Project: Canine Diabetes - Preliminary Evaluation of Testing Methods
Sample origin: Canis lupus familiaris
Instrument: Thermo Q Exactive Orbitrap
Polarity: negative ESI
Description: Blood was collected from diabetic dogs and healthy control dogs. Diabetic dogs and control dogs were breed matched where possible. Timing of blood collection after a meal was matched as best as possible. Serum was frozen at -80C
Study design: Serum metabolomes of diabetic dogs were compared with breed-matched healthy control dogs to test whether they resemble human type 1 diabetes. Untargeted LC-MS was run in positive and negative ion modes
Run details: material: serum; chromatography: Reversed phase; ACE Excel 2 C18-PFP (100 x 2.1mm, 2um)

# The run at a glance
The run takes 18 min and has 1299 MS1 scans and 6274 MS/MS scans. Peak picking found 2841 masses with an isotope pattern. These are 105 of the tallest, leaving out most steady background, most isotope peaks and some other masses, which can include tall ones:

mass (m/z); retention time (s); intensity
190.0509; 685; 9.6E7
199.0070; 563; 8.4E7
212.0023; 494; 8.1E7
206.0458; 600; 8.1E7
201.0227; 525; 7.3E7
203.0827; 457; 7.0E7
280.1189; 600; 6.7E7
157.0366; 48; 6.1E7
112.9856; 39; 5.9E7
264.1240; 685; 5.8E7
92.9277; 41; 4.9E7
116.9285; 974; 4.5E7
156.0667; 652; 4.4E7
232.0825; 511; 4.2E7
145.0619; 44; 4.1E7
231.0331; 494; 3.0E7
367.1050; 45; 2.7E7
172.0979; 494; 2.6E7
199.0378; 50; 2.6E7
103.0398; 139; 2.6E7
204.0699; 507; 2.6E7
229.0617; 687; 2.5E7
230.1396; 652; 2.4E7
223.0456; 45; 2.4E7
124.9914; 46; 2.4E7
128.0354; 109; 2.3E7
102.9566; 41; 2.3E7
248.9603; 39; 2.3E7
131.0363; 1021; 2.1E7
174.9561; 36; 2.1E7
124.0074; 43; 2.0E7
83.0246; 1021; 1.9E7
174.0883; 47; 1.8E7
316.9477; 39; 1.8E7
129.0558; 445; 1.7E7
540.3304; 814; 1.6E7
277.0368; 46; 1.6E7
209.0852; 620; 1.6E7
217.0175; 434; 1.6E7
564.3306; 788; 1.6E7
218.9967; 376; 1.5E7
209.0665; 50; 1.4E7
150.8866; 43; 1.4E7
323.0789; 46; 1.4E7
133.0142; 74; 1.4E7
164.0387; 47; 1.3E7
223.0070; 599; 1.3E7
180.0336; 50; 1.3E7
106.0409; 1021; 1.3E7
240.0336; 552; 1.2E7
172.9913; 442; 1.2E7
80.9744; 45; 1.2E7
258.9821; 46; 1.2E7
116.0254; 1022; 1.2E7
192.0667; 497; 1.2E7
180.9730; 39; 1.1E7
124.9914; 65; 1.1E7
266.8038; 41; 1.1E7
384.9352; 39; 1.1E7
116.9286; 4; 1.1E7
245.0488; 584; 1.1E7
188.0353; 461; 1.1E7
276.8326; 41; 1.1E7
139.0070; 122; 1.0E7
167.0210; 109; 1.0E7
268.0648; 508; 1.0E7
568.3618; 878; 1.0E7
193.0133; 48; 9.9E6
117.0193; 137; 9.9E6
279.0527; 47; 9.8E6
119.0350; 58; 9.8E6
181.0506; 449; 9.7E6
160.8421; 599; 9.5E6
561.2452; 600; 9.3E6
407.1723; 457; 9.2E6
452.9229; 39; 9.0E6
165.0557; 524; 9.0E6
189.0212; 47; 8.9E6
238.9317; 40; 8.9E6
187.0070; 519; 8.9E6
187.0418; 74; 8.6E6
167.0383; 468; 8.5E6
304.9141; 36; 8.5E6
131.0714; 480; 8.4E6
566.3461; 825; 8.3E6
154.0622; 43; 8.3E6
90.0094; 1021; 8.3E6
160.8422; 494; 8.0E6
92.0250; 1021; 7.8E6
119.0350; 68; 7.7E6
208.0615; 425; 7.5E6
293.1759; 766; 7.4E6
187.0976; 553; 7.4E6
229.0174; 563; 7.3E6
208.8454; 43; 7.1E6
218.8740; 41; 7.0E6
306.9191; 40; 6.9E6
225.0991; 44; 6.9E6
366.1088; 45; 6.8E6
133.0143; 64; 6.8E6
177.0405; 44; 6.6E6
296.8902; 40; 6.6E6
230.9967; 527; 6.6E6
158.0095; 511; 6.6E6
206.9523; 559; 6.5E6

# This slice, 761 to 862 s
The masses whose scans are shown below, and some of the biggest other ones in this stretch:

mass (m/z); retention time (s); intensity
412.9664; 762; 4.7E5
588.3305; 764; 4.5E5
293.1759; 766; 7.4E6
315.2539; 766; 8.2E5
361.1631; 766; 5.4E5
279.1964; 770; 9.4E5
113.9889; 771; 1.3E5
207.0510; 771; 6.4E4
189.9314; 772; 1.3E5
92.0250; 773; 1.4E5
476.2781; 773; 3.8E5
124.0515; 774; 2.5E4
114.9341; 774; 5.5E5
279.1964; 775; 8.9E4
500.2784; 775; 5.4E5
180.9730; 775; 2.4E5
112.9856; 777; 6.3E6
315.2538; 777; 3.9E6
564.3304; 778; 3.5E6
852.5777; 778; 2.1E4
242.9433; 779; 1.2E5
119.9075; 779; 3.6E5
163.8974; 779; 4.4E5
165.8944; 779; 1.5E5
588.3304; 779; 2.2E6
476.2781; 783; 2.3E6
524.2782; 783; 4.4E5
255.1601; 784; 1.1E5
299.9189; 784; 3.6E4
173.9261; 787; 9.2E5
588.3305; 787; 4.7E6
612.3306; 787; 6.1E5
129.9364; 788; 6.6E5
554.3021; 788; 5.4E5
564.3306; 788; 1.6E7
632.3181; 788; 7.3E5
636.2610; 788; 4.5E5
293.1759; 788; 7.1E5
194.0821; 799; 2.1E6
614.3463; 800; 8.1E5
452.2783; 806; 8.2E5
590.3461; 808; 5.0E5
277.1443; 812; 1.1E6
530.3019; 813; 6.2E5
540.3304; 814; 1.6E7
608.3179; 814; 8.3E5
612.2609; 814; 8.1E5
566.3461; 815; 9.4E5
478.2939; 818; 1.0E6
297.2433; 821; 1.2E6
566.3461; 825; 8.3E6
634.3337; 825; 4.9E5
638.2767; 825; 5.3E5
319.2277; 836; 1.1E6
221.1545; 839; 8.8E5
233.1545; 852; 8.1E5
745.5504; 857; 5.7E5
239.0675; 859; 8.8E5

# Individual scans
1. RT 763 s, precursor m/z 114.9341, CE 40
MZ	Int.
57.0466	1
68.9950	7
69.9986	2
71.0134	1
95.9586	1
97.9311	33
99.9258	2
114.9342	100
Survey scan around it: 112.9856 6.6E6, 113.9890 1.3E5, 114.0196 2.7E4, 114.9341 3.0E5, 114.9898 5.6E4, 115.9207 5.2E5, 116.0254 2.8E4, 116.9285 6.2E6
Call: Likely inorganic or metal-containing ion. This scan alone may not settle the call.

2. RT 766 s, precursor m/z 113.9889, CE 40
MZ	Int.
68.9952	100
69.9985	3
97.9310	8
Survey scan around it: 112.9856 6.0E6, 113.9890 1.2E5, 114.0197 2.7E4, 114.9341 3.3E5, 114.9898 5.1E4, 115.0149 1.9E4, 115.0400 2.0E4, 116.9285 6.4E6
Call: Likely Trifluoroacetic acid, O=C(O)C(F)(F)F (C2HF3O2, [M-H]-). Class: Carboxylic acids and derivatives. What was isolated is the M+1 isotope of that ion.

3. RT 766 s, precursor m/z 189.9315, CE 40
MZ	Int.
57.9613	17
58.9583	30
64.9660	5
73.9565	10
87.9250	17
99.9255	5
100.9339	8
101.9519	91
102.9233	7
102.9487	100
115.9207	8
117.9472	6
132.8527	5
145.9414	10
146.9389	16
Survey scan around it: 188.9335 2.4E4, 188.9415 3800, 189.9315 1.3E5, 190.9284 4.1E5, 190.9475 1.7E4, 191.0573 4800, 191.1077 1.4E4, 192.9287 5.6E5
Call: Likely inorganic or metal-containing ion.

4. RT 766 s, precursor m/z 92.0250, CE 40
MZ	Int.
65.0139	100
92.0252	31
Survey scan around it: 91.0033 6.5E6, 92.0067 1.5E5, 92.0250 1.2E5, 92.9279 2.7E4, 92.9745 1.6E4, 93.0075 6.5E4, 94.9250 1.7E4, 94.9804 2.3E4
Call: C4H2N3-; most likely C4H3N3 as [M-H]-. No structure assigned. Class: Organonitrogen compounds. This scan alone may not settle the call. The spectrum may be mixed.
Peaks:
92.0252 precursor
65.0139 C3HN2- (loss of HCN)
Candidates for C4H3N3 [M-H]-, with the chance of each:
2-(aminomethylidene)propanedinitrile, N#CC(C#N)=CN (43%)
2-aminobut-2-enedinitrile, N#CC=C(N)C#N (4%)
1H-pyrazole-4-carbonitrile, N#Cc1cn[nH]c1 (3%)
other (50%)

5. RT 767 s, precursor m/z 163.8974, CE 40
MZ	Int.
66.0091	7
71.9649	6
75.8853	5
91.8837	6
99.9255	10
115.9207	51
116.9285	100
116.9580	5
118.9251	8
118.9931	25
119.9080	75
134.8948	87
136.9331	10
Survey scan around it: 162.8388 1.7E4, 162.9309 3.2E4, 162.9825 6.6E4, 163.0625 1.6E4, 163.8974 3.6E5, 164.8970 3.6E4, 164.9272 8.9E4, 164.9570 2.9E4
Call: Likely inorganic or metal-containing ion.

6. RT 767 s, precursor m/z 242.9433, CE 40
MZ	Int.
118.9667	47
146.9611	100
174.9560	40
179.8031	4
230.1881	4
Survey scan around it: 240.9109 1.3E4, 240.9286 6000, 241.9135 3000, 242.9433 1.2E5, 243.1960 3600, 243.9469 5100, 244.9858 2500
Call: Likely inorganic or metal-containing ion. This scan alone may not settle the call.

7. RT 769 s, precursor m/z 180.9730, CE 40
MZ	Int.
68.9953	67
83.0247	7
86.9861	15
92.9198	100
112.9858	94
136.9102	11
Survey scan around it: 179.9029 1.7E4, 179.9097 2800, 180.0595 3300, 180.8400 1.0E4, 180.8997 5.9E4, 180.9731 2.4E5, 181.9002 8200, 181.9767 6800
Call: Best ion formula, uncertain: C3HF3NaO4-. Another ion of the same compound would help confirm this.
Peaks:
112.9858 C2F3O2- (loss of CHNaO2)
86.9861 CHFNaO2- (loss of C2F2O2)
68.9953 CF3-

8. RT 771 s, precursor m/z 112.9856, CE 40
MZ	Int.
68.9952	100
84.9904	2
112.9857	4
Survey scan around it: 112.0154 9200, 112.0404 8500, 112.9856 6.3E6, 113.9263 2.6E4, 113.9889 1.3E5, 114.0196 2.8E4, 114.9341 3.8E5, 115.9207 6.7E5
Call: Likely Trifluoroacetic acid, O=C(O)C(F)(F)F (C2HF3O2, [M-H]-). Class: Carboxylic acids and derivatives.
Peaks:
112.9857 precursor
68.9952 CF3- (loss of CO2)
Candidates for C2HF3O2 [M-H]-, with the chance of each:
Trifluoroacetic acid, O=C(O)C(F)(F)F (81%)
other (19%)

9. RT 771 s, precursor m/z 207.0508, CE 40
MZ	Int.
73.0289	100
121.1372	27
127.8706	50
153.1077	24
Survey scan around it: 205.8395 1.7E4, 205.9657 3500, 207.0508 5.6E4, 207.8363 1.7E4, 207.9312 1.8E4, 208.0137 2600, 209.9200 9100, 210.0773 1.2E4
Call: Ion formula C7H11O7-; adduct and structure open.

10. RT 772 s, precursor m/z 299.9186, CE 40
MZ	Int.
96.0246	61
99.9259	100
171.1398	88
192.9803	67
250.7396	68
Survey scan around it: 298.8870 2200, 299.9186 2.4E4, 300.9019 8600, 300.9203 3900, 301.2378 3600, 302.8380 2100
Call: Likely inorganic or metal-containing ion.

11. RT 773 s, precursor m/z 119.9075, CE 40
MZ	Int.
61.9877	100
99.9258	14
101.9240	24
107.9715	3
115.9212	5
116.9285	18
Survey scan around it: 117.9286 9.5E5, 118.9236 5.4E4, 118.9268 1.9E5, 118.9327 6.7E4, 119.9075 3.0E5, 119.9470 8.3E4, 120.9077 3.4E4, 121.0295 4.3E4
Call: Likely inorganic or metal-containing ion.

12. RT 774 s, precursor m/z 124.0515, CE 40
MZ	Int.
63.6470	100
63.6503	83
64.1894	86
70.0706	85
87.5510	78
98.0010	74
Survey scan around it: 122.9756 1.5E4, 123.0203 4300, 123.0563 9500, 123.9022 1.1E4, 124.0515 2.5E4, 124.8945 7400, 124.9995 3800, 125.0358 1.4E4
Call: Best ion formula, uncertain: C5H6N3O-. This scan alone may not settle the call. Some main peaks are unassigned, so the spectrum may be mixed.

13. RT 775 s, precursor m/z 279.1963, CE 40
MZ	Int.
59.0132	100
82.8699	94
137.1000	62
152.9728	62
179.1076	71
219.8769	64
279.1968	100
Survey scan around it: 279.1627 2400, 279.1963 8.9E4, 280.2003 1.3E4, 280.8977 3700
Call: Tentatively the lipid FA 17:3;O (C17H28O3, [M-H]-). Some main peaks are unassigned, so the spectrum may be mixed.

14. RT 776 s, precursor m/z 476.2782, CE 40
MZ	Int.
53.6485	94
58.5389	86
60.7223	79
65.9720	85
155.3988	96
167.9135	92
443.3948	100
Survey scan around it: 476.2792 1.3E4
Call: Best ion formula, uncertain: C23H43NO7P-. This scan alone may not settle the call. Some main peaks are unassigned, so the spectrum may be mixed.

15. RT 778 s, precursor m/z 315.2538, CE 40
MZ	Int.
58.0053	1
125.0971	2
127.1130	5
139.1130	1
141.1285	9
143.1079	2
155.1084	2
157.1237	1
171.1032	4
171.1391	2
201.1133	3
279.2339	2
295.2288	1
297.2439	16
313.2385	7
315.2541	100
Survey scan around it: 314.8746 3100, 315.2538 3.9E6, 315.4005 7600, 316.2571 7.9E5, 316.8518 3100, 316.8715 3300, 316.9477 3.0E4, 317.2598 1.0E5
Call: [M-H]-, C18H36O4, CCCCCCCCC(O)C(O)CCCCCCCC(=O)O, 9,10-Dihydroxystearic acid [level 2] Chain, branch and double-bond positions are not determined. Belongs to Lipids and lipid-like molecules / Fatty Acyls.
Peaks:
315.2541 precursor
297.2439 C18H33O3- (loss of H2O)
279.2339 C18H31O2- (loss of 2 H2O)
201.1133 C10H17O4-
171.1391 C10H19O2-
171.1032 C9H15O3-
155.1084 C9H15O2-
141.1285 C9H17O-
127.1130 C8H15O-

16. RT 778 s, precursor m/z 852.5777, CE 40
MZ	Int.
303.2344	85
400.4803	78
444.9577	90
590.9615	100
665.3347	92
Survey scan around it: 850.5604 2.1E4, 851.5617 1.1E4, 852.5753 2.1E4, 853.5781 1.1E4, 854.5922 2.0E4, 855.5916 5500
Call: Ion formula C47H83NO10P-; adduct and structure open. This scan alone may not settle the call. Some main peaks are unassigned, so the spectrum may be mixed.

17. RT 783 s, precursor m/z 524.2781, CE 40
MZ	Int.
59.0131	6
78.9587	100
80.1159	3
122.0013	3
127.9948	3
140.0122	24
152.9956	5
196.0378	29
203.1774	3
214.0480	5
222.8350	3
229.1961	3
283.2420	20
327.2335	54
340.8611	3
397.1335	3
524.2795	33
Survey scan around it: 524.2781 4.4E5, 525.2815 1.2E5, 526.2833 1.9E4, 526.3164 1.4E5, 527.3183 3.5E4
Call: lysophosphatidylethanolamine; LPE 22:6; C27H44NO7P; [M-H]-.
Peaks:
524.2795 precursor
327.2335 C22H31O2-
214.0480 C5H13NO6P-
196.0378 C5H11NO5P-
152.9956 C3H6O5P-
140.0122 C2H7NO4P-
78.9587 O3P-
59.0131 C2H3O2-

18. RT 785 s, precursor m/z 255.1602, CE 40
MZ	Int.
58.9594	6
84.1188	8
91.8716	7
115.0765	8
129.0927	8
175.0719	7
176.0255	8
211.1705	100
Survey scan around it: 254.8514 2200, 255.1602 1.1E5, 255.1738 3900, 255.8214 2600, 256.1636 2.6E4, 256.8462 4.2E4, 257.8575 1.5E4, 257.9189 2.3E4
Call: C14H23O4-; most likely C14H24O4 as [M-H]-. No structure assigned.
Peaks:
211.1705 C13H23O2- (loss of CO2)
129.0927 C7H13O2-
115.0765 C6H11O2-

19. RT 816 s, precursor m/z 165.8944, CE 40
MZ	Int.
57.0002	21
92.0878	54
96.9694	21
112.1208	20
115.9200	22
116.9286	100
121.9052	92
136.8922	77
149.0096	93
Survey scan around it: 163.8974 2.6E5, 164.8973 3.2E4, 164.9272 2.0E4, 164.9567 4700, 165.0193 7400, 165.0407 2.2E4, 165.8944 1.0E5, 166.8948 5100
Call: Likely inorganic or metal-containing ion.

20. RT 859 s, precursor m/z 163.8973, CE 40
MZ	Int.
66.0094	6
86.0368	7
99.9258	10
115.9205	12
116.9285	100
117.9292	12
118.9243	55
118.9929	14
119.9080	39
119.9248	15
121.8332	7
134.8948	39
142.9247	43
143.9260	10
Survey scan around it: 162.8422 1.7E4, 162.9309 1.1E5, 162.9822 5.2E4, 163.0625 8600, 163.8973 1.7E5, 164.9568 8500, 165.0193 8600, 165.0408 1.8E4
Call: Likely inorganic or metal-containing ion.

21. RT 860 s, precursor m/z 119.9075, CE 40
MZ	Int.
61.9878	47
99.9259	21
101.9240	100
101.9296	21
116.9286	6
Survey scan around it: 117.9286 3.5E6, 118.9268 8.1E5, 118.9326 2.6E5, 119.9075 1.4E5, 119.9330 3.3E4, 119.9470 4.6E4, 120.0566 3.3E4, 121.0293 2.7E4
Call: Likely inorganic or metal-containing ion.

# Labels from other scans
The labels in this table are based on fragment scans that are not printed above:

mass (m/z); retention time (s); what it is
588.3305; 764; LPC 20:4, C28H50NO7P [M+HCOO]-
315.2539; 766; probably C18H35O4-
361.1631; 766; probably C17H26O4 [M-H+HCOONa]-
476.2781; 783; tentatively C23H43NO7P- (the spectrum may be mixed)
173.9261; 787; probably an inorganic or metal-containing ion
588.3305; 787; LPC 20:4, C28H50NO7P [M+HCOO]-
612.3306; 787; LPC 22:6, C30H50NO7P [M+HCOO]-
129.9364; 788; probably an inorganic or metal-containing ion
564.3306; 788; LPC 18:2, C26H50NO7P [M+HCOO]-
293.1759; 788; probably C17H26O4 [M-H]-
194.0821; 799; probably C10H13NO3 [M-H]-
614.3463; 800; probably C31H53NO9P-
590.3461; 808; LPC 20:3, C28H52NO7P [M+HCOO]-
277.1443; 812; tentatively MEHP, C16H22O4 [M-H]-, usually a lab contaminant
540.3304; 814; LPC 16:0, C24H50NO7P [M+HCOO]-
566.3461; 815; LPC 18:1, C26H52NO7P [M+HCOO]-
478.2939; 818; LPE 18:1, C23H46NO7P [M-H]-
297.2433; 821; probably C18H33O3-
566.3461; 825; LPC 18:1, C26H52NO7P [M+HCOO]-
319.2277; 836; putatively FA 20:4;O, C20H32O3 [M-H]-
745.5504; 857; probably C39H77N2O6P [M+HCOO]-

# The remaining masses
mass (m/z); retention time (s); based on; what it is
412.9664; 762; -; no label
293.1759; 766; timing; probably [M-H]- of the molecule that gives 361.1631 (C17H26O4)
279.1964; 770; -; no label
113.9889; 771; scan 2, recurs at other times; perhaps an isotope peak of C2F3O2- (perhaps background, or a peak's tail)
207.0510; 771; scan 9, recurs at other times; probably C7H11O7- (perhaps background, or a peak's tail)
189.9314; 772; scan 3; probably an inorganic or metal-containing ion
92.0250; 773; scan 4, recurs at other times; probably C4H3N3 [M-H]- (the spectrum may be mixed) (perhaps background, or a peak's tail)
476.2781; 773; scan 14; tentatively C23H43NO7P- (the spectrum may be mixed)
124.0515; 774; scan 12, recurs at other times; tentatively C5H6N3O- (the spectrum may be mixed) (perhaps background, or a peak's tail)
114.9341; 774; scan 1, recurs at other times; probably an inorganic or metal-containing ion (perhaps background, or a peak's tail)
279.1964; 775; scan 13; tentatively FA 17:3;O, C17H28O3 [M-H]- (the spectrum may be mixed)
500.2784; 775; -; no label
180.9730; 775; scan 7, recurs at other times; tentatively C3HF3NaO4- (perhaps background, or a peak's tail)
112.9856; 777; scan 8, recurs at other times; likely Trifluoroacetic acid, C2HF3O2 [M-H]-, usually a lab contaminant (perhaps background, or a peak's tail)
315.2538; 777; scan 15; putatively 9,10-Dihydroxystearic acid or an isomer, C18H36O4 [M-H]-
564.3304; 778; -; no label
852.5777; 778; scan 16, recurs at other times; probably C47H83NO10P- (the spectrum may be mixed) (perhaps background, or a peak's tail)
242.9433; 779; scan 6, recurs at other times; probably an inorganic or metal-containing ion (perhaps background, or a peak's tail)
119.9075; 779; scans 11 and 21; probably an inorganic or metal-containing ion
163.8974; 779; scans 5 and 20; probably an inorganic or metal-containing ion
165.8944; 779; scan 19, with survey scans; probably an isotope peak of 163.8974
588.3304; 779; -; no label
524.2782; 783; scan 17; LPE 22:6, C27H44NO7P [M-H]-
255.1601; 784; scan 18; probably C14H24O4 [M-H]-
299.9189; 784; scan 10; probably an inorganic or metal-containing ion
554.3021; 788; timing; probably [M+Cl]- of the molecule that gives 564.3306 (LPC 18:2)
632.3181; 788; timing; probably [M+HCOO+HCOONa]- of the molecule that gives 564.3306 (LPC 18:2)
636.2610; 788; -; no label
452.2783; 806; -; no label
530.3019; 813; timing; probably [M+Cl]- of the molecule that gives 540.3304 (LPC 16:0)
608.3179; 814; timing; probably [M+HCOO+HCOONa]- of the molecule that gives 540.3304 (LPC 16:0)
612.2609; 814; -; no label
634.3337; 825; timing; probably [M+HCOO+HCOONa]- of the molecule that gives 566.3461 (LPC 18:1)
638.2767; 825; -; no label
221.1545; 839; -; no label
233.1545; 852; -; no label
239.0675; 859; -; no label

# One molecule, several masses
- At 766 s, 2 masses probably come from one molecule, C17H26O4: 361.1631 [M-H+HCOONa]- and 293.1759 [M-H]-.
- At 788 s, 3 masses probably come from one molecule, LPC 18:2 (C26H50NO7P): 564.3306 [M+HCOO]-, 554.3021 [M+Cl]- and 632.3181 [M+HCOO+HCOONa]-.
- At 814 s, 3 masses probably come from one molecule, LPC 16:0 (C24H50NO7P): 540.3304 [M+HCOO]-, 530.3019 [M+Cl]- and 608.3179 [M+HCOO+HCOONa]-.
- At 825 s, 2 masses probably come from one molecule, LPC 18:1 (C26H52NO7P): 566.3461 [M+HCOO]- and 634.3337 [M+HCOO+HCOONa]-.